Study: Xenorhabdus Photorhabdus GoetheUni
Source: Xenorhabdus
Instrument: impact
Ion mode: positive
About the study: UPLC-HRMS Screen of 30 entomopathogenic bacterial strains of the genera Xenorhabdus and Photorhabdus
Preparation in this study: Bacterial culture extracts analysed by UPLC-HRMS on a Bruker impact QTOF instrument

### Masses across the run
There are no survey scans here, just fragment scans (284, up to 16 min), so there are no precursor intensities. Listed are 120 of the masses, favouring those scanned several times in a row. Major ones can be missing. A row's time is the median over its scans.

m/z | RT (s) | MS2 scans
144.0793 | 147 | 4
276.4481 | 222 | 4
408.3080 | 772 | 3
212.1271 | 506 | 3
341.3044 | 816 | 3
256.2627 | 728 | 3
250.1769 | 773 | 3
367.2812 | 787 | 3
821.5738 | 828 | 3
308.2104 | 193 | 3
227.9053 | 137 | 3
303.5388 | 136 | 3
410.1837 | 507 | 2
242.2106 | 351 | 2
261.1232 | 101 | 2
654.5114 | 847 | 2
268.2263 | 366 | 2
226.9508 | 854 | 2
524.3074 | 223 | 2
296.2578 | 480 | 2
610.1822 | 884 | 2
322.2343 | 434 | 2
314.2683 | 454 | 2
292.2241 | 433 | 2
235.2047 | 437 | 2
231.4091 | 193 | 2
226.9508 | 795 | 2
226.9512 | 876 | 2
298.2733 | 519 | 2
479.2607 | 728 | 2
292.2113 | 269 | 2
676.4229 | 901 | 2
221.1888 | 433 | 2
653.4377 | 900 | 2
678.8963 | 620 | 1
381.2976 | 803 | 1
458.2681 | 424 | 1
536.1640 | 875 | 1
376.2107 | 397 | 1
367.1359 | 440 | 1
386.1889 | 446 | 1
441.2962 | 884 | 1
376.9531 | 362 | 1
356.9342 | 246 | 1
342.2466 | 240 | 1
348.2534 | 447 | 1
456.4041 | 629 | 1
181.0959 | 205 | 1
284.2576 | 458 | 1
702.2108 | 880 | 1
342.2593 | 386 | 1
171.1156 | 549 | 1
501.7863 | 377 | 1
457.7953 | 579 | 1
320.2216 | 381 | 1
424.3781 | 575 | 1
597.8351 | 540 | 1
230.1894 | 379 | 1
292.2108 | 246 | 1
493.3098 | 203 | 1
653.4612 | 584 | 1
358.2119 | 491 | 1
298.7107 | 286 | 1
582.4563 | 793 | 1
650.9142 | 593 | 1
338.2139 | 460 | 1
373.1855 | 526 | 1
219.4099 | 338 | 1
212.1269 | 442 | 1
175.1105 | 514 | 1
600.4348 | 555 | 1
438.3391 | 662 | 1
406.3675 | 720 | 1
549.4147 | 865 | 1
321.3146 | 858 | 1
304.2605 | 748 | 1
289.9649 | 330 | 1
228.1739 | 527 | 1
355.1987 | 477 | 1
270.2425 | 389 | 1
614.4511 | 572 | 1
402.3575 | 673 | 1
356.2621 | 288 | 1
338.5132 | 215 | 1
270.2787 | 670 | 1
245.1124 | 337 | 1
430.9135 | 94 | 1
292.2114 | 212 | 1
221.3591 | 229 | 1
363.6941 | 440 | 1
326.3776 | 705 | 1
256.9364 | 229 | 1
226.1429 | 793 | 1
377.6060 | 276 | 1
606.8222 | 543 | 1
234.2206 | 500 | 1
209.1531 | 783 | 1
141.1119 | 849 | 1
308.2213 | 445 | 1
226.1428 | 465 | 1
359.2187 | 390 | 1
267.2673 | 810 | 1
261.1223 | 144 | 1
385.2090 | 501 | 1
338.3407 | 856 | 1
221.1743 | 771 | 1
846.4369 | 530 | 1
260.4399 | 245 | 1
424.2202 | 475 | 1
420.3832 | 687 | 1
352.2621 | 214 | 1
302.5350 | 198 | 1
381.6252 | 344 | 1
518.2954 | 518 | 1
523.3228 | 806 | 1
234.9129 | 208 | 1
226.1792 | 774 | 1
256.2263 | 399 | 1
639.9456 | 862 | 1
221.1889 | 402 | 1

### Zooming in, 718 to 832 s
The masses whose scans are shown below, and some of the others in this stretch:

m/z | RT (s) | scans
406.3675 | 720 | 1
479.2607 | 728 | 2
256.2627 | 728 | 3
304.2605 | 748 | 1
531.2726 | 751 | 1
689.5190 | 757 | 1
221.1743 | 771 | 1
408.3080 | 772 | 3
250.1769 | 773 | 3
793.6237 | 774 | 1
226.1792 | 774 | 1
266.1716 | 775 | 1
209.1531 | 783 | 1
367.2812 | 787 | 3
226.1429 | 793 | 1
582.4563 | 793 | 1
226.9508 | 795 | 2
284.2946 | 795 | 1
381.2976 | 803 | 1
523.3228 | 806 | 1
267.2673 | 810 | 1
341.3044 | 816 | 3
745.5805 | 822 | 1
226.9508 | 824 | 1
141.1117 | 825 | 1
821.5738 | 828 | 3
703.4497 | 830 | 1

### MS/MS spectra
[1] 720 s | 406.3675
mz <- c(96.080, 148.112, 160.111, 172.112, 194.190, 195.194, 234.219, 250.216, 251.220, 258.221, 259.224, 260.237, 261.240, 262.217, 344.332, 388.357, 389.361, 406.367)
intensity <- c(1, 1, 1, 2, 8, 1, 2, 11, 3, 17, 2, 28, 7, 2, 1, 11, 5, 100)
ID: Ion formula probably C26H48NO2+.
Peak assignments:
  m/z 96.080 C6H10N+
  m/z 148.112 C10H14N+
  m/z 160.111 C11H14N+
  m/z 172.112 C12H14N+
  m/z 194.190 C13H24N+
  m/z 234.219 C16H28N+
  m/z 250.216 C16H28NO+
  m/z 260.237 C18H30N+
  m/z 262.217 C17H28NO+
  m/z 344.332 C24H42N+ (loss of C2H6O2)
  m/z 388.357 C26H46NO+ (loss of H2O)
  m/z 406.367 C26H48NO2+ (precursor)

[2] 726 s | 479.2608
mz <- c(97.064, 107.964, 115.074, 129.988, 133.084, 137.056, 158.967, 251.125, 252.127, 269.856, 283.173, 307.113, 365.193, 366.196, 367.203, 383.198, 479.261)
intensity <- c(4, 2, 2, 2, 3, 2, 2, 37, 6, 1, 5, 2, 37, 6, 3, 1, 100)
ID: Ion formula probably C24H40NaO8+. Another ion of the same compound would help confirm this.
Peak assignments:
  m/z 97.064 C6H9O+
  m/z 115.074 C6H11O2+
  m/z 133.084 C6H13O3+
  m/z 137.056 C6H10NaO2+
  m/z 283.173 C12H27O7+
  m/z 307.113 C14H20NaO6+
  m/z 367.203 C18H32NaO6+
  m/z 479.261 C24H40NaO8+ (precursor)

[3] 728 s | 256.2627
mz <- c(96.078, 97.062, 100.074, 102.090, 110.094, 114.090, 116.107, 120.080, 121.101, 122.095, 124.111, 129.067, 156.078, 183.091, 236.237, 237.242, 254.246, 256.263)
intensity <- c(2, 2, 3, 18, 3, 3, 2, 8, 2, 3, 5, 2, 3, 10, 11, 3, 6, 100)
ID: Ion C16H34NO+, likely [M+H]+ of C16H33NO; structure open.

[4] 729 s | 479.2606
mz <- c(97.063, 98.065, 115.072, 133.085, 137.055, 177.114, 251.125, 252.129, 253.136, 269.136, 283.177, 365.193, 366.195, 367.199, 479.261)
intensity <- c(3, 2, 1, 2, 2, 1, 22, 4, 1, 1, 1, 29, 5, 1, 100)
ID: Ion formula probably C24H40NaO8+. Another ion of the same compound would help confirm this.
Peak assignments:
  m/z 115.072 C6H11O2+
  m/z 133.085 C6H13O3+
  m/z 137.055 C6H10NaO2+
  m/z 479.261 C24H40NaO8+ (precursor)

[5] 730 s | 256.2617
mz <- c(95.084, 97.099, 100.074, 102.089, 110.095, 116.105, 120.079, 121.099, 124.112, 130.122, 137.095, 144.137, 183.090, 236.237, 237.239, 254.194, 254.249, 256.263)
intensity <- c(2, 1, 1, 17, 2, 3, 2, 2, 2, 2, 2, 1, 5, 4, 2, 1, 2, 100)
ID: Ion C16H34NO+, likely [M+H]+ of C16H33NO; structure open.
Peak assignments:
  m/z 95.084 C7H11+
  m/z 97.099 C7H13+
  m/z 100.074 C5H10NO+
  m/z 102.089 C5H12NO+
  m/z 110.095 C7H12N+
  m/z 116.105 C6H14NO+
  m/z 121.099 C9H13+
  m/z 124.112 C8H14N+
  m/z 130.122 C7H16NO+
  m/z 144.137 C8H18NO+
  m/z 256.263 C16H34NO+ (precursor)

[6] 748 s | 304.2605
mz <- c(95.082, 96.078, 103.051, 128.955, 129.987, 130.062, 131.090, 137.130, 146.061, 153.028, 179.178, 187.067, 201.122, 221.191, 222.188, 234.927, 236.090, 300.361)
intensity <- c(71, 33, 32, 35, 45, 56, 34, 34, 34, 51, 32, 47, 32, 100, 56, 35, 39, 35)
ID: Ion formula probably C18H35NNaO+. Another ion of the same compound would help confirm this. Much of the strong signal is not assigned to this ion.

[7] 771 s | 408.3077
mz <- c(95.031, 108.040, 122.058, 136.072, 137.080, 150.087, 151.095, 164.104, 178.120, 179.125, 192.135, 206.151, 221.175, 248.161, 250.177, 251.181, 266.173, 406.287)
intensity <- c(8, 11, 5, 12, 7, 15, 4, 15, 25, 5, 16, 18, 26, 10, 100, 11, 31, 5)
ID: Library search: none. Formula candidates: C24H42NO4+, score 0.83. Top candidate: [M+H]+ of C24H41NO4. Assuming C24H42NO4+: peaks explained: 266.173 C15H24NO3+, 250.177 C15H24NO2+, 248.161 C15H22NO2+, 206.151 C13H20NO+, 192.135 C12H18NO+, 178.120 C11H16NO+, 164.104 C10H14NO+, 151.095 C6H15O4+, 137.080 C5H13O4+, 122.058 C7H8NO+, 95.031 C2H7O4+.

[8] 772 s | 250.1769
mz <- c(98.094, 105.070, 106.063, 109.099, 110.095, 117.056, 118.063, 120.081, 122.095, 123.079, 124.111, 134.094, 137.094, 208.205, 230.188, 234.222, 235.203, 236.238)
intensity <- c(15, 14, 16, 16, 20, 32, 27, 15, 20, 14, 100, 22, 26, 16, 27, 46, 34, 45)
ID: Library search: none. Formula: undetermined. Fragments with one fitting formula: 98.094 C6H12N+.

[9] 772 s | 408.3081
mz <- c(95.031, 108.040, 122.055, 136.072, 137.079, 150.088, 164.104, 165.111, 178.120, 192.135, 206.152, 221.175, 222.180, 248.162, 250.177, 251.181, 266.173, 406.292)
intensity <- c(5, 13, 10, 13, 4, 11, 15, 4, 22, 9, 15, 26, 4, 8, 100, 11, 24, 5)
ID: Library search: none. Formula candidates: C24H42NO4+, score 0.70. Assuming C24H42NO4+: assigned ions: 266.173 C15H24NO3+, 250.177 C15H24NO2+, 248.162 C15H22NO2+, 221.175 C11H25O4+, 206.152 C13H20NO+, 192.135 C12H18NO+, 178.120 C11H16NO+, 164.104 C10H14NO+, 137.079 C5H13O4+.

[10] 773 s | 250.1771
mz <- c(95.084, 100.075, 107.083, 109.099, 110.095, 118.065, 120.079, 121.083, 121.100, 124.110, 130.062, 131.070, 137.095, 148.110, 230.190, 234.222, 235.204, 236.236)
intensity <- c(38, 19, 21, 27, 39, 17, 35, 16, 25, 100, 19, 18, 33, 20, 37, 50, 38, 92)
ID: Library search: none. Formula: undetermined.

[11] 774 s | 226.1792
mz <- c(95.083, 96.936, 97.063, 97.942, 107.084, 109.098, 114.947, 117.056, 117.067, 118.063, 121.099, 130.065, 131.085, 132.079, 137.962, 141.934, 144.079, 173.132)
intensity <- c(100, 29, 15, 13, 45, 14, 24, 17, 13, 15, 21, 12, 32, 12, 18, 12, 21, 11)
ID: Ion formula probably C13H24NO2+.
Peak assignments:
  m/z 95.083 C7H11+
  m/z 97.063 C6H9O+
  m/z 107.084 C8H11+
  m/z 121.099 C9H13+
  m/z 131.085 C10H11+
  m/z 173.132 C13H17+ (loss of 2 H2O + NH3)

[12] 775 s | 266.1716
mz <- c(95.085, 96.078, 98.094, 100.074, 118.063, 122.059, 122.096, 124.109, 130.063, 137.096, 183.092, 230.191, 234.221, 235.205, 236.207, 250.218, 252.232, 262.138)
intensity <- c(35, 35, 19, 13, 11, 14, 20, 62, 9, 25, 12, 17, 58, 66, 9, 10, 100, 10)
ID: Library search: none. Formula: undetermined. Fragments with one fitting formula: 122.096 C8H12N+, 98.094 C6H12N+.

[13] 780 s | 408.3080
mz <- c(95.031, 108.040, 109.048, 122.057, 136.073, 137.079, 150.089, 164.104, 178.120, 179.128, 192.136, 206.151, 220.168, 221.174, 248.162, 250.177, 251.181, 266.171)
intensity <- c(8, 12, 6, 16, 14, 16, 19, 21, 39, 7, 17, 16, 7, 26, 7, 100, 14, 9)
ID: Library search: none. Formula candidates: C24H42NO4+, score 0.88. Top candidate: [M+H]+ of C24H41NO4. Assuming C24H42NO4+: fragment formulas: 266.171 C15H24NO3+, 250.177 C15H24NO2+, 248.162 C15H22NO2+, 221.174 C11H25O4+, 220.168 C14H22NO+, 206.151 C13H20NO+, 192.136 C12H18NO+, 178.120 C11H16NO+, 164.104 C10H14NO+, 150.089 C9H12NO+, 137.079 C5H13O4+, 136.073 C8H10NO+, 109.048 C3H9O4+.

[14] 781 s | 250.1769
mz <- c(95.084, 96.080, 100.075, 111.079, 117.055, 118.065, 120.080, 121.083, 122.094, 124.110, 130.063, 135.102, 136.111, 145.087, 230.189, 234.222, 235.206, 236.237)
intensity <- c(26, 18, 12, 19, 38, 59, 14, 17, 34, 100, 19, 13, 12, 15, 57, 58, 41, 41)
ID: Ion formula probably C13H25NNaO2+. Another ion of the same compound would help confirm this.

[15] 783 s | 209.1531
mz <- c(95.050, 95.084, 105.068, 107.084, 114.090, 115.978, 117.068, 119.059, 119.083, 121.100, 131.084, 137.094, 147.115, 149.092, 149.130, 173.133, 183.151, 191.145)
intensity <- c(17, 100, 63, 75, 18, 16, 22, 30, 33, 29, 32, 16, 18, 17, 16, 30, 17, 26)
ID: Composition C13H21O2+; not identified further.
Candidates for C13H20O2 [M+H]+, with the chance of each:
  CC(=O)C=CC12OC1(C)CCCC2(C)C, p=0.24
  CC1CC=C2C(C)(C)CC(=O)CC2(C)O1, p=0.05
  not listed, p=0.71
Peak assignments:
  m/z 95.050 C6H7O+
  m/z 95.084 C7H11+
  m/z 105.068 C8H9+
  m/z 107.084 C8H11+
  m/z 119.083 C9H11+ (loss of C4H10O2)
  m/z 121.100 C9H13+ (loss of C4H8O2)
  m/z 131.084 C10H11+
  m/z 137.094 C9H13O+ (loss of C4H8O)
  m/z 147.115 C11H15+ (loss of C2H6O2)
  m/z 149.130 C11H17+ (loss of C2H4O2)
  m/z 173.133 C13H17+ (loss of 2 H2O)

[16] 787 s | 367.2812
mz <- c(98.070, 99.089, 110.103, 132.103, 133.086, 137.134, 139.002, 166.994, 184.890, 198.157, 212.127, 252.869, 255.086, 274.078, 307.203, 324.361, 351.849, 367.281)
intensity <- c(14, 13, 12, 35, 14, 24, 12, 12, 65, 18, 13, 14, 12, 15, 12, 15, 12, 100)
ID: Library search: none. Formula: undetermined. Fragments with one fitting formula: 99.089 C5H11N2+.

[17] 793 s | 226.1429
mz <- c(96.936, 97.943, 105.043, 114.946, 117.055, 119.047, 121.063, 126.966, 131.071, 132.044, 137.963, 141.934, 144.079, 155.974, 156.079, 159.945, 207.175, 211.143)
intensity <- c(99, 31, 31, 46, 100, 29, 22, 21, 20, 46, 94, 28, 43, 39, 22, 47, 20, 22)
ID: Ion formula probably C12H20NO3+. Much of the strong signal is not assigned to this ion.

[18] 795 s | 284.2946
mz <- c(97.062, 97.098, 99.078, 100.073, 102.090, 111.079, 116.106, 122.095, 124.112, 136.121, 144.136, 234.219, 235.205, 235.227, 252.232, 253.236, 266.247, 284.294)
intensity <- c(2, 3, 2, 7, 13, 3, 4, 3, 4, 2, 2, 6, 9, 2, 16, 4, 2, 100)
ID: Composition C18H38NO+; not identified further. A better scan would help confirm this.

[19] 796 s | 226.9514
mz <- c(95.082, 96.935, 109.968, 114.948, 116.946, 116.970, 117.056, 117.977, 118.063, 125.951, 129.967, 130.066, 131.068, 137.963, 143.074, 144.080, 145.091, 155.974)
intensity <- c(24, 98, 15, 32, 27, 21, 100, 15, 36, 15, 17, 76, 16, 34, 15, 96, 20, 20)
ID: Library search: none. Formula: undetermined.

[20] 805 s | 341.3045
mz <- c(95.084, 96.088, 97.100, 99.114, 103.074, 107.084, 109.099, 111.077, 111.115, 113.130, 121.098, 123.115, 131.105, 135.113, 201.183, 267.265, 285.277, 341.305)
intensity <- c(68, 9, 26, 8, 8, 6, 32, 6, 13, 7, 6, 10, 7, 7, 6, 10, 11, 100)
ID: Ion formula probably C21H41O3+.
Peak assignments:
  m/z 95.084 C7H11+
  m/z 97.100 C7H13+
  m/z 99.114 C7H15+
  m/z 103.074 C5H11O2+
  m/z 107.084 C8H11+
  m/z 109.099 C8H13+
  m/z 111.115 C8H15+
  m/z 113.130 C8H17+
  m/z 123.115 C9H15+
  m/z 131.105 C7H15O2+
  m/z 201.183 C12H25O2+
  m/z 267.265 C18H35O+ (loss of C3H6O2)
  m/z 285.277 C18H37O2+ (loss of C3H4O)
  m/z 341.305 C21H41O3+ (precursor)

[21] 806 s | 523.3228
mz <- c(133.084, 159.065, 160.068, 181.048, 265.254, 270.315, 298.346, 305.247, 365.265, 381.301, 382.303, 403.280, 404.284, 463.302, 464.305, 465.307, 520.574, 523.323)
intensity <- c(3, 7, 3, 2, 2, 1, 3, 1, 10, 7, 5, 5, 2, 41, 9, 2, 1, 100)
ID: [M+Na]+ of C27H48O8; a weak lead is 2,3-diacetyloxypropyl 12-acetyloxyoctadecanoate, CCCCCCC(CCCCCCCCCCC(=O)OCC(COC(C)=O)OC(C)=O)OC(C)=O or something close to it.
Candidates for C27H48O8 [M+Na]+, with the chance of each:
  2,3-diacetyloxypropyl 12-acetyloxyoctadecanoate, CCCCCCC(CCCCCCCCCCC(=O)OCC(COC(C)=O)OC(C)=O)OC(C)=O, p=0.37
  1,3-diacetyloxypropan-2-yl 12-acetyloxyoctadecanoate, CCCCCCC(CCCCCCCCCCC(=O)OC(COC(C)=O)COC(C)=O)OC(C)=O, p=0.07
  CCCCCCCC(CCCCCCCCCC(=O)OCC(COC(C)=O)OC(C)=O)OC(C)=O, p=0.06
  2,3-diacetyloxypropyl 3-acetyloxyoctadecanoate, CCCCCCCCCCCCCCCC(CC(=O)OCC(COC(C)=O)OC(C)=O)OC(C)=O, p=0.03
  not listed, p=0.47
Peak assignments:
  m/z 159.065 C7H11O4+
  m/z 181.048 C9H9O4+
  m/z 381.301 C23H41O4+
  m/z 523.323 C27H48NaO8+ (precursor)

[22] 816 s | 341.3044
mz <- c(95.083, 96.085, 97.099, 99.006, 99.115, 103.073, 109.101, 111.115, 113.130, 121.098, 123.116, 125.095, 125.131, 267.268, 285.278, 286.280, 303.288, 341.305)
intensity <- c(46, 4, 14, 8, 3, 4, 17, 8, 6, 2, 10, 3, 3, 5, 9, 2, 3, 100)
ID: Ion formula probably C21H41O3+.
Peak assignments:
  m/z 95.083 C7H11+
  m/z 97.099 C7H13+
  m/z 99.115 C7H15+
  m/z 103.073 C5H11O2+
  m/z 109.101 C8H13+
  m/z 111.115 C8H15+
  m/z 113.130 C8H17+
  m/z 121.098 C9H13+
  m/z 123.116 C9H15+
  m/z 125.095 C8H13O+
  m/z 125.131 C9H17+
  m/z 267.268 C18H35O+ (loss of C3H6O2)
  m/z 285.278 C18H37O2+ (loss of C3H4O)
  m/z 303.288 C18H39O3+ (loss of C3H2)
  m/z 341.305 C21H41O3+ (precursor)

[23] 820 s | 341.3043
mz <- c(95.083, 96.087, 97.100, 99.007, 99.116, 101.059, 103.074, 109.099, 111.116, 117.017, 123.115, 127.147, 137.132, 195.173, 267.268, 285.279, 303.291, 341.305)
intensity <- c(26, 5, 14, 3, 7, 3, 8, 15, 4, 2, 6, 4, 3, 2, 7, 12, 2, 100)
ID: Probably MG 18:0, C21H42O4, as [M+H-H2O]+.
Peak assignments:
  m/z 95.083 C7H11+
  m/z 97.100 C7H13+
  m/z 99.116 C7H15+
  m/z 101.059 C5H9O2+
  m/z 103.074 C5H11O2+
  m/z 109.099 C8H13+
  m/z 111.116 C8H15+
  m/z 123.115 C9H15+
  m/z 127.147 C9H19+
  m/z 137.132 C10H17+
  m/z 195.173 C13H23O+
  m/z 267.268 C18H35O+ (loss of C3H6O2)
  m/z 285.279 C18H37O2+ (loss of C3H4O)
  m/z 341.305 C21H41O3+ (precursor)

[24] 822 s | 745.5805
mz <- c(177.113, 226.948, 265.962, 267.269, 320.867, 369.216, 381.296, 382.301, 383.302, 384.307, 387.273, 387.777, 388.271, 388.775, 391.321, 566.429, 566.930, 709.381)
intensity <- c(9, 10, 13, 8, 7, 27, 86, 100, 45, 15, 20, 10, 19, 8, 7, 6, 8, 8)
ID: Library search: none. Formula candidates: C41H82N2O7P+, score 0.10.

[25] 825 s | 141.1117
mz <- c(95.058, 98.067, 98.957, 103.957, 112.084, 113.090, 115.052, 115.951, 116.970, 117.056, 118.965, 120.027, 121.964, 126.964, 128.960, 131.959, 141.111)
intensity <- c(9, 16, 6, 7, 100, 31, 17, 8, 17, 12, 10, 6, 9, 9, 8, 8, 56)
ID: [M+H]+ of C6H12N4; a weak lead is Methenamine, C1N2CN3CN1CN(C2)C3 or something close to it.
Candidates for C6H12N4 [M+H]+, with the chance of each:
  Methenamine, C1N2CN3CN1CN(C2)C3, p=0.43
  1,3,5-triazatricyclo[3.3.1.03,7]nonan-7-amine, NC12CN3CN(CN1C3)C2, p=0.08
  1,3,5,7-tetrazatricyclo[5.1.1.13,5]decane, C1N2CN1CN1CN(C1)C2, p=0.04
  not listed, p=0.45
Peak assignments:
  m/z 95.058 C5H7N2+ (loss of CH6N2)
  m/z 112.084 C5H10N3+ (loss of CH3N)
  m/z 141.111 C6H13N4+ (precursor)

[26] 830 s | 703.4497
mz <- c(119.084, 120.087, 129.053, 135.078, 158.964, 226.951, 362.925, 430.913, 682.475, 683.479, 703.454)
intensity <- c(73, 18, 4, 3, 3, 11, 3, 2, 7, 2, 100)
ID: Ion formula probably C42H64NaO7+. Another ion of the same compound would help confirm this.
Peak assignments:
  m/z 119.084 C9H11+
  m/z 129.053 C6H9O3+
  m/z 703.454 C42H64NaO7+ (precursor)

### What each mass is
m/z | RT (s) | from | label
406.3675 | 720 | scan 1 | tentatively C26H48NO2+
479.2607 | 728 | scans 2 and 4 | tentatively C24H40NaO8+
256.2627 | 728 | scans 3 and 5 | probably C16H33NO [M+H]+
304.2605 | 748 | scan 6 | tentatively C18H35NNaO+ (the spectrum may be mixed)
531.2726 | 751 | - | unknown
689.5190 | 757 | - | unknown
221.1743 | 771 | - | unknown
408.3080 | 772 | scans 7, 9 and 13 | unknown
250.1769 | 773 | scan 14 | tentatively C13H25NNaO2+
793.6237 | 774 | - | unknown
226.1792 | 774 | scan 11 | tentatively C13H24NO2+
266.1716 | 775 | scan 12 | unknown
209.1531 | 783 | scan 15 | C13H21O2+
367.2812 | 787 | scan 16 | unknown
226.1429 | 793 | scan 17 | tentatively C12H20NO3+ (the spectrum may be mixed)
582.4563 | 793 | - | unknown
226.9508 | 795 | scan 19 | unknown
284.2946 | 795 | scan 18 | probably C18H38NO+
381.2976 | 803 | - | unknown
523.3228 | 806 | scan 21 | tentatively 2,3-diacetyloxypropyl 12-acetyloxyoctadecanoate or an isomer, C27H48O8 [M+Na]+
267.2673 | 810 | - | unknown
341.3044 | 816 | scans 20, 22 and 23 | likely MG 18:0, C21H42O4 [M+H-H2O]+
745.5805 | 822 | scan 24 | unknown
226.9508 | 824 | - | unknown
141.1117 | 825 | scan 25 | tentatively Methenamine or an isomer, C6H12N4 [M+H]+, usually a lab contaminant
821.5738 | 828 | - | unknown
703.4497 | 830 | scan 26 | tentatively C42H64NaO7+